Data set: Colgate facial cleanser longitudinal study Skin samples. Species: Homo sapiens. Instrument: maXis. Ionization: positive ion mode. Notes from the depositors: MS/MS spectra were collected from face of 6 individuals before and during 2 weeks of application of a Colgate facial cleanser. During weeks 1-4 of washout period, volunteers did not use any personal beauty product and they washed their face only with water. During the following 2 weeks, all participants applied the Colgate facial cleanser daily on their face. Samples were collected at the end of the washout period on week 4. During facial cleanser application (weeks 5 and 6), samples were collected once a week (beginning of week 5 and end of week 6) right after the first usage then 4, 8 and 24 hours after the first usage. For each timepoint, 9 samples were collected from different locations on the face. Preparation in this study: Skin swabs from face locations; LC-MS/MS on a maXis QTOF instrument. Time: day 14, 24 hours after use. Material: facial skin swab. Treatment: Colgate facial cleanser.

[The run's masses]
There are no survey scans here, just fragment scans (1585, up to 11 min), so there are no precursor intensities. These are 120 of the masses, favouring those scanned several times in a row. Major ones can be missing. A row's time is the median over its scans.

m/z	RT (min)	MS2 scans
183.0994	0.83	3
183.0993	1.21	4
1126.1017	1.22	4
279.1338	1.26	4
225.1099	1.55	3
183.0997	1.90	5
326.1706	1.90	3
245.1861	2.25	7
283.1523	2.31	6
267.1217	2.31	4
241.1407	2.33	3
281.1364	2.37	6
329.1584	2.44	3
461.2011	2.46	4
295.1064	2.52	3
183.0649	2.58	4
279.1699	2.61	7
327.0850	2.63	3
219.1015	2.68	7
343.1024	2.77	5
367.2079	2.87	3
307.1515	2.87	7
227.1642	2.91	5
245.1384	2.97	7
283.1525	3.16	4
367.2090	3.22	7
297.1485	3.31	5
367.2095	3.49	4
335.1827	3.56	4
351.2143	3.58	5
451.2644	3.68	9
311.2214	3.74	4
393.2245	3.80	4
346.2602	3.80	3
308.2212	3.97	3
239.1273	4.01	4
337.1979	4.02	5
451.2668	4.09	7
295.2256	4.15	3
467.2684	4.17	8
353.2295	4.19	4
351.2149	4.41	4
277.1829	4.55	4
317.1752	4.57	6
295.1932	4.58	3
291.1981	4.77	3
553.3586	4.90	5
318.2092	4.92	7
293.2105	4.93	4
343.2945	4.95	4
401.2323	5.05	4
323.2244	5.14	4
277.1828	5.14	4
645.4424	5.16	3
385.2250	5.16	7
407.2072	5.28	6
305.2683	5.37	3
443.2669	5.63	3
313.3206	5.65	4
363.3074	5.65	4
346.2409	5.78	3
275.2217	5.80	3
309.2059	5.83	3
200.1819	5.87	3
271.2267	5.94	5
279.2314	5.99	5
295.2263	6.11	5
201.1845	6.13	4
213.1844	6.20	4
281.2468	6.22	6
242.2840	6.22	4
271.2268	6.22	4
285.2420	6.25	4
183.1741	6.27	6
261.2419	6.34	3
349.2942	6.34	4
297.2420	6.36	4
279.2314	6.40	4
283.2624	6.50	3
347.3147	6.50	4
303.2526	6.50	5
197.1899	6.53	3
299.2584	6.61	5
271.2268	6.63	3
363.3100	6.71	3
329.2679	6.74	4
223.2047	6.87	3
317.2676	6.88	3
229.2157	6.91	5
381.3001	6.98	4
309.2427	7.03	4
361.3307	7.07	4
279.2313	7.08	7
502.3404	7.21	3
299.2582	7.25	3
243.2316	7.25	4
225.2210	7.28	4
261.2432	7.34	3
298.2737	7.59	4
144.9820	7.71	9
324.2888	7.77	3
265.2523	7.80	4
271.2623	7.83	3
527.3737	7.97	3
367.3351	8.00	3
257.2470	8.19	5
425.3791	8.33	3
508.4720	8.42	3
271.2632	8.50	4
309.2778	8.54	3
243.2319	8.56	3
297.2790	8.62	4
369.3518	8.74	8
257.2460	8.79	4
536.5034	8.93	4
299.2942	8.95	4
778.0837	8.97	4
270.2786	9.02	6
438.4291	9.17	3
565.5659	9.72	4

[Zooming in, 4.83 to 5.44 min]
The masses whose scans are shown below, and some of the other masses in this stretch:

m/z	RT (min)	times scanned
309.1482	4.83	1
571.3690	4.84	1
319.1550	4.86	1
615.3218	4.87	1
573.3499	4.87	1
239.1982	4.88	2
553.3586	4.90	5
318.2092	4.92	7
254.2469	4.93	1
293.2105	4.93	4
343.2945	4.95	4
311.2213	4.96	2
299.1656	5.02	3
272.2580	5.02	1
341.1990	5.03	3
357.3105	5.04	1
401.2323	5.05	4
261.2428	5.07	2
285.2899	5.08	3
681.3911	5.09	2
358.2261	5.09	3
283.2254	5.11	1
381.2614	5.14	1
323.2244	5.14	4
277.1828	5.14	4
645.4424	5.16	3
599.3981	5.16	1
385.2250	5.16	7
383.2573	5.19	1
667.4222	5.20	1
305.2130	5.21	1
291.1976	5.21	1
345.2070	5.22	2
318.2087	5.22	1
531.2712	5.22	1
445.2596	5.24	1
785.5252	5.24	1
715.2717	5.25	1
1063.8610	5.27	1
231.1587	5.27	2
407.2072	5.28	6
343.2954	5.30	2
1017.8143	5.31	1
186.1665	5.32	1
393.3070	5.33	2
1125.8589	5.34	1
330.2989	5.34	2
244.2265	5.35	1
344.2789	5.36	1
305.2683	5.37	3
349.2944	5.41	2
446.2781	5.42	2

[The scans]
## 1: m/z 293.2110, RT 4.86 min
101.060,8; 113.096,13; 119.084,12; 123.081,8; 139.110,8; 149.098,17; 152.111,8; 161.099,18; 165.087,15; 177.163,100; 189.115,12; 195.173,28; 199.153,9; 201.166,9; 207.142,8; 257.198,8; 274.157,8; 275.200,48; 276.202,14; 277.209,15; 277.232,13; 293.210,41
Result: The ion is C18H29O3+. (p = 0.93).
Peak assignments: 101.060: C5H9O2+ (loss of C13H20O); 113.096: C7H13O+ (loss of C11H16O2); 123.081: C8H11O+ (loss of C10H18O2); 139.110: C9H15O+ (loss of C9H14O2); 177.163: C13H21+ (loss of C5H8O3); 195.173: C13H23O+ (loss of C5H6O2); 275.200: C18H27O2+ (loss of H2O); 293.210: precursor

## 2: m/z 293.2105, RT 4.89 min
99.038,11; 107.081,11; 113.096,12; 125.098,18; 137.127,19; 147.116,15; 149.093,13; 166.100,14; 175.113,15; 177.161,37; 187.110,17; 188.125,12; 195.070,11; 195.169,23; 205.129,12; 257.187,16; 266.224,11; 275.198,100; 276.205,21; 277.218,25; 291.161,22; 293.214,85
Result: Mass differences fit H2O to 275.198.

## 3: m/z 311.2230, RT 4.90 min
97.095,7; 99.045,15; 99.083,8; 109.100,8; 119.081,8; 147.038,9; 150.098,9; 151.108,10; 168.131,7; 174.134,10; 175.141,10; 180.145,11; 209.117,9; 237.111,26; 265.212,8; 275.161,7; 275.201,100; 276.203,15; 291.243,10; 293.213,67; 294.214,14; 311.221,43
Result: Ion C18H31O4+, likely [M+H]+ of C18H30O4; structure open. (p = 0.71).
Peak assignments: 99.045: C5H7O2+; 109.100: C8H13+; 209.117: C12H17O3+ (loss of C6H14O); 275.201: C18H27O2+ (loss of 2 H2O); 293.213: C18H29O3+ (loss of H2O); 311.221: precursor

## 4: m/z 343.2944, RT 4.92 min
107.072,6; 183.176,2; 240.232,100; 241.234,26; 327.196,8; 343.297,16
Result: The ion is C19H39N2O3+. (p = 1.00). Class: Carboxylic acids and derivatives.
Peak assignments: 240.232: C15H30NO+ (loss of C4H9NO2); 343.297: precursor

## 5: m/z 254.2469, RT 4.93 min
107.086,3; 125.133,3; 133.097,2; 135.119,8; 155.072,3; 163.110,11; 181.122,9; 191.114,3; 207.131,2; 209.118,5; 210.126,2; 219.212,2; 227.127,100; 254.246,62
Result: The ion is C16H32NO+. A better scan would help confirm this. Much of the strong signal is not assigned to this ion.

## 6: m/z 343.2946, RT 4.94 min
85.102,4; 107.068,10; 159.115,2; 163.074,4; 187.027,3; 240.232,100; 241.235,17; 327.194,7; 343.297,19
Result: The ion is C19H39N2O3+. (p = 1.00).
Peak assignments: 163.074: C10H11O2+; 240.232: C15H30NO+ (loss of C4H9NO2); 343.297: precursor

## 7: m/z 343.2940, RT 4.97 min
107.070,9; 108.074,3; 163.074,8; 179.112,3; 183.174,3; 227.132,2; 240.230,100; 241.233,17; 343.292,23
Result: The ion is C19H39N2O3+. A better scan would help confirm this. Much of the strong signal is not assigned to this ion.

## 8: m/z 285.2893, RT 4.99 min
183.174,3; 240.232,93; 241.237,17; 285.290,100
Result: [M+H]+ of C17H36N2O; probably N-[3-(Dimethylamino)propyl]dodecanamide, CCCCCCCCCCCC(=O)NCCCN(C)C or a near isomer. (p = 0.90). Class: Fatty Acyls.
Peak assignments: 240.232: C15H30NO+ (loss of C2H7N); 285.290: precursor

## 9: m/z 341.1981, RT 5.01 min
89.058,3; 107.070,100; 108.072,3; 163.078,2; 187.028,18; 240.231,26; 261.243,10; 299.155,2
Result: Tentatively 2-(2-undecoxyethoxy)ethyl hydrogen sulfate, CCCCCCCCCCCOCCOCCOS(=O)(=O)O or a related isomer (C15H32O6S, [M+H]+). (p = 0.58).
Peak assignments: 107.070: C4H11O3+; 187.028: C4H11O6S+ (loss of C11H22); 261.243: C15H33O3+ (loss of SO3)

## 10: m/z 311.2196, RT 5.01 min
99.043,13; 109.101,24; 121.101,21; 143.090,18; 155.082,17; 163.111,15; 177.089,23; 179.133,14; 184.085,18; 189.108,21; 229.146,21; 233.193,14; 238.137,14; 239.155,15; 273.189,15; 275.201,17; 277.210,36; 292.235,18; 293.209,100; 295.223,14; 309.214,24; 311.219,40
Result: The ion is C18H31O4+. A better scan would help confirm this. Much of the strong signal is not assigned to this ion.

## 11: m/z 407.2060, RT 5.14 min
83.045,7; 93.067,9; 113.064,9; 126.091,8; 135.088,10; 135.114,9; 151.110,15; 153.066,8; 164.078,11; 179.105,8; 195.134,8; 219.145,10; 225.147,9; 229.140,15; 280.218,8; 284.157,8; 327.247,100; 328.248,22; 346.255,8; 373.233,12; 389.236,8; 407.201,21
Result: The ion is C17H36NaO7S+. A better scan would help confirm this. Much of the strong signal is not assigned to this ion.

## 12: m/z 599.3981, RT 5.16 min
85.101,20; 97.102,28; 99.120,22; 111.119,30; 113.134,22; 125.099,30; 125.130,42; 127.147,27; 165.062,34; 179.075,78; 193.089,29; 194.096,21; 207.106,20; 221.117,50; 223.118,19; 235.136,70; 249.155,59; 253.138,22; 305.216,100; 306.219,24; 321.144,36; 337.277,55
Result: Fragments with one fitting formula: 127.147 C9H19+, 97.102 C7H13+, 85.101 C6H13+.

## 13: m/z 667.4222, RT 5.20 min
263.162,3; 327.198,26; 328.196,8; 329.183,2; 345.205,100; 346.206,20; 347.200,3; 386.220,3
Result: The ion is C32H68NaO8S2+. Another ion of the same compound would help confirm this.

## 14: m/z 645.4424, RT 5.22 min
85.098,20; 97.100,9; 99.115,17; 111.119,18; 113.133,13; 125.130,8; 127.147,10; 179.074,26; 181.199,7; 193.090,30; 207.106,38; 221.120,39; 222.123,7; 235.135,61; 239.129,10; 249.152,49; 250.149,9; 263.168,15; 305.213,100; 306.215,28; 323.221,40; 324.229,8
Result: The ion is C32H69O8S2+. (p = 0.95).
Peak assignments: 97.100: C7H13+; 113.133: C8H17+; 127.147: C9H19+; 179.074: C7H15O3S+; 193.090: C8H17O3S+; 207.106: C9H19O3S+; 221.120: C10H21O3S+; 235.135: C11H23O3S+; 249.152: C12H25O3S+; 263.168: C13H27O3S+; 323.221: C19H31O4+

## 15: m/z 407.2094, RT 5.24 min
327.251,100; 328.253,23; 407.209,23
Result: Ion C17H36NaO7S+, likely [M+Na]+ of C17H36O7S; structure open. (p = 0.93).
Possible structures for C17H36O7S [M+Na]+ (probability): 2-[2-(2-undecoxyethoxy)ethoxy]ethyl hydrogen sulfate, CCCCCCCCCCCOCCOCCOCCOS(=O)(=O)O 46%; none of these 54%
Peak assignments: 327.251: C17H36NaO4+ (loss of SO3); 407.209: precursor

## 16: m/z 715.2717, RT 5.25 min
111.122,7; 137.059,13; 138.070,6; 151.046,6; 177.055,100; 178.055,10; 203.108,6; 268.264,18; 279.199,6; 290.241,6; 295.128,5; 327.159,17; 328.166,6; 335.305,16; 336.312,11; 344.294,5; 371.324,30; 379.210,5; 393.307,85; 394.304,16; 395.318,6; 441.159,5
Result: The ion is C40H43O12+. A better scan would help confirm this. Much of the strong signal is not assigned to this ion.

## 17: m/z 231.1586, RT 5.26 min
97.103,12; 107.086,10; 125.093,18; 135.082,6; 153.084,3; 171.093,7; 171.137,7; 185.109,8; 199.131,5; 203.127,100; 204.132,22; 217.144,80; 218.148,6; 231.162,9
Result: Ion C12H23O4+, likely [M+H]+ of C12H22O4; structure open. A better scan would help confirm this. (p = 0.77).
Possible structures for C12H22O4 [M+H]+ (probability): 9-O-ethyl 1-O-methyl nonanedioate, CCOC(=O)CCCCCCCC(=O)OC 33%; ethyl 8-acetyloxyoctanoate, CCOC(=O)CCCCCCCOC(C)=O 8%; ethyl 5-acetyloxyoctanoate, CCCC(CCCC(=O)OCC)OC(C)=O 7%; none of these 52%
Peak assignments: 107.086: C8H11+; 171.137: C10H19O2+ (loss of C2H4O2); 203.127: C10H19O4+ (loss of C2H4); 217.144: C11H21O4+ (loss of CH2)

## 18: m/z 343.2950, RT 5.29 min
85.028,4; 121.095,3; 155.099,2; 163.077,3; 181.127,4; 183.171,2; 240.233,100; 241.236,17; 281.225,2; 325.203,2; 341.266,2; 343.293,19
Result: The ion is C19H39N2O3+. A better scan would help confirm this. (p = 0.98).
Peak assignments: 240.233: C15H30NO+ (loss of C4H9NO2); 343.293: precursor

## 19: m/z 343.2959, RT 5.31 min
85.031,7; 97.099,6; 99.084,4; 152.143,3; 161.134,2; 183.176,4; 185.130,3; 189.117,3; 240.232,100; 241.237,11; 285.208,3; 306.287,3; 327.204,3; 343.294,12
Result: The ion is C19H39N2O3+. (p = 1.00).
Peak assignments: 240.232: C15H30NO+ (loss of C4H9NO2); 343.294: precursor

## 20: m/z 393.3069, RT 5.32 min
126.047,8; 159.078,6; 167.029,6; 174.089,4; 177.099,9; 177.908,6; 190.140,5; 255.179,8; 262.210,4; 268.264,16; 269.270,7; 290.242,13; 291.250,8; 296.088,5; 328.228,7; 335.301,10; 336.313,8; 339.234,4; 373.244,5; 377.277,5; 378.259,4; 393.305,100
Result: Tentatively Myristamidopropyl betaine, CCCCCCCCCCCCCC(=O)NCCC[N+](C)(C)CC(=O)[O-] or a related isomer (C21H42N2O3, [M+Na]+).

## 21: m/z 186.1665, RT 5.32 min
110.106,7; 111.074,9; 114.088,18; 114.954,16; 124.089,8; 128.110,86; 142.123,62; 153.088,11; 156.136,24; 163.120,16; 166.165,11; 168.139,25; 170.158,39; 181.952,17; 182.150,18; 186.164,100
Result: No confident match or formula.

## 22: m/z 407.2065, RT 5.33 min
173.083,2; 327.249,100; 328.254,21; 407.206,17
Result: Ion C17H36NaO7S+, likely [M+Na]+ of C17H36O7S; structure open. (p = 0.94). Class: Organic sulfuric acids and derivatives.
Possible structures for C17H36O7S [M+Na]+ (probability): 2-[2-(2-undecoxyethoxy)ethoxy]ethyl hydrogen sulfate, CCCCCCCCCCCOCCOCCOCCOS(=O)(=O)O 46%; none of these 54%
Peak assignments: 327.249: C17H36NaO4+ (loss of SO3); 407.206: precursor

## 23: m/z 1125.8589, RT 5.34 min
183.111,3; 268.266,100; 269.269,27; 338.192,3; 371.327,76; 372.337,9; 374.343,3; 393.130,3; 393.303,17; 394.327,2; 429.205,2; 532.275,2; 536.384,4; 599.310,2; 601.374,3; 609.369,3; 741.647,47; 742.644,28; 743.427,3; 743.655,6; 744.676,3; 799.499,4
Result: Best ion formula, uncertain: C67H118N2O9P+. (p = 0.58).
Peak assignments: 371.327: C21H43N2O3+; 799.499: C45H72N2O8P+

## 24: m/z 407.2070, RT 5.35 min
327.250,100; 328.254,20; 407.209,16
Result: Ion C17H36NaO7S+, likely [M+Na]+ of C17H36O7S; structure open. (p = 0.94).
Possible structures for C17H36O7S [M+Na]+ (probability): 2-[2-(2-undecoxyethoxy)ethoxy]ethyl hydrogen sulfate, CCCCCCCCCCCOCCOCCOCCOS(=O)(=O)O 46%; none of these 54%
Peak assignments: 327.250: C17H36NaO4+ (loss of SO3); 407.209: precursor

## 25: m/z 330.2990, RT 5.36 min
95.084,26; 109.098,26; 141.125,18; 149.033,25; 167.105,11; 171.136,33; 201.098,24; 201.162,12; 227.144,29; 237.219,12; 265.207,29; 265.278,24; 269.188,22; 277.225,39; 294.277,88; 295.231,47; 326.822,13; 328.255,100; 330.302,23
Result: Best ion formula, uncertain: C19H40NO3+. Much of the strong signal is not assigned to this ion.

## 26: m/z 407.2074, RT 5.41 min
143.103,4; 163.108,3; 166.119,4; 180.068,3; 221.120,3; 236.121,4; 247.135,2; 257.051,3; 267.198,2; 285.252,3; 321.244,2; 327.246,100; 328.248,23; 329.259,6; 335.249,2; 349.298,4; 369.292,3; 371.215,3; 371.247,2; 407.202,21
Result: The ion is C17H36NaO7S+. A better scan would help confirm this. Much of the strong signal is not assigned to this ion.

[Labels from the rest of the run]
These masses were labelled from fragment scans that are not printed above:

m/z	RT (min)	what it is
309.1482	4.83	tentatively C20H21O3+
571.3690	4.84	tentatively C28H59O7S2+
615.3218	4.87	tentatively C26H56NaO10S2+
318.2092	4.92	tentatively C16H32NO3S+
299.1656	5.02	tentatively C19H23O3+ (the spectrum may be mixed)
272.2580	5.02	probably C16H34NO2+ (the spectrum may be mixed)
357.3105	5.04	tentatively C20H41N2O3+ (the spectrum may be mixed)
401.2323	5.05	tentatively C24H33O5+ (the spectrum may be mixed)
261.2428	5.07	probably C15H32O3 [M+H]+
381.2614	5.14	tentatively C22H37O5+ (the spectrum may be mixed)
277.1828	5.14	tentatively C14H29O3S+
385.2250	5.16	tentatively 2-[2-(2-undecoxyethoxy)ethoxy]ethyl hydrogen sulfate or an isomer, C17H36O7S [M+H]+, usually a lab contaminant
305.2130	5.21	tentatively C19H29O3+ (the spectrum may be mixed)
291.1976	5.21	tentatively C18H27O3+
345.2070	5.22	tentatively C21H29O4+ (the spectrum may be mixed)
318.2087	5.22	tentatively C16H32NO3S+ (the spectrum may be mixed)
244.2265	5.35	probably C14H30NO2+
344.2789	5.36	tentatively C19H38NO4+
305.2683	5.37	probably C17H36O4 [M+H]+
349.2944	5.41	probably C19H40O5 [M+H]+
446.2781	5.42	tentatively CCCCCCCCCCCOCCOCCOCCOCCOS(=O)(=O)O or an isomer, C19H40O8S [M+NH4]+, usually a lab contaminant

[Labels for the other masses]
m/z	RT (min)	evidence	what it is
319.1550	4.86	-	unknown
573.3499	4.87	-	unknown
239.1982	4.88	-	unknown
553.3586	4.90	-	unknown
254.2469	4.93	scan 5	probably C16H32NO+ (the spectrum may be mixed)
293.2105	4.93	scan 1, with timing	probably [M+H-H2O]+ of the molecule that gives 311.2213 (C18H30O4)
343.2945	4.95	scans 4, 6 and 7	C19H39N2O3+
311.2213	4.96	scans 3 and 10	probably C18H30O4 [M+H]+
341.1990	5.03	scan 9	tentatively 2-(2-undecoxyethoxy)ethyl hydrogen sulfate or an isomer, C15H32O6S [M+H]+, usually a lab contaminant
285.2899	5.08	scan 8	likely N-[3-(Dimethylamino)propyl]dodecanamide or an isomer, C17H36N2O [M+H]+, usually a lab contaminant
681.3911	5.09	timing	probably [2M+H]+ of the molecule that gives 341.1990 (tentatively 2-(2-undecoxyethoxy)ethyl hydrogen sulfate or an isomer), usually a lab contaminant
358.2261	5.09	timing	probably [M+NH4]+ of the molecule that gives 341.1990 (tentatively 2-(2-undecoxyethoxy)ethyl hydrogen sulfate or an isomer), usually a lab contaminant
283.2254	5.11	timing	probably [M+Na]+ of the molecule that gives 261.2428 (C15H32O3)
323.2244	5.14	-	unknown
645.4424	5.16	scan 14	C32H69O8S2+
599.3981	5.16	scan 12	unknown
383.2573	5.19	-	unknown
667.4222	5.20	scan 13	probably C32H68NaO8S2+
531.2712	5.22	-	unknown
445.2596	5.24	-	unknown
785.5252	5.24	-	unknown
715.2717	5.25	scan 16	probably C40H43O12+ (the spectrum may be mixed)
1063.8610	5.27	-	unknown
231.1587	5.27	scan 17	probably C12H22O4 [M+H]+
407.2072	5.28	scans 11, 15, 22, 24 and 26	probably C17H36O7S [M+Na]+
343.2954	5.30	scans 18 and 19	probably C19H39N2O3+
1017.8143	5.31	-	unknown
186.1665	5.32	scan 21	unknown
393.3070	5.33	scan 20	tentatively Myristamidopropyl betaine or an isomer, C21H42N2O3 [M+Na]+, usually a lab contaminant
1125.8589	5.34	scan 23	tentatively C67H118N2O9P+
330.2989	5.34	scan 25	tentatively C19H40NO3+ (the spectrum may be mixed)

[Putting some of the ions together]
- At 4.96 min, 2 masses probably come from one molecule, C18H30O4: 311.2213 [M+H]+ and 293.2105 [M+H-H2O]+.
- At 5.03 min, 3 masses probably come from one molecule, tentatively 2-(2-undecoxyethoxy)ethyl hydrogen sulfate or an isomer (C15H32O6S), usually a lab contaminant: 341.1990 [M+H]+, 358.2261 [M+NH4]+ and 681.3911 [2M+H]+.
- At 5.07 min, 2 masses probably come from one molecule, C15H32O3: 261.2428 [M+H]+ and 283.2254 [M+Na]+.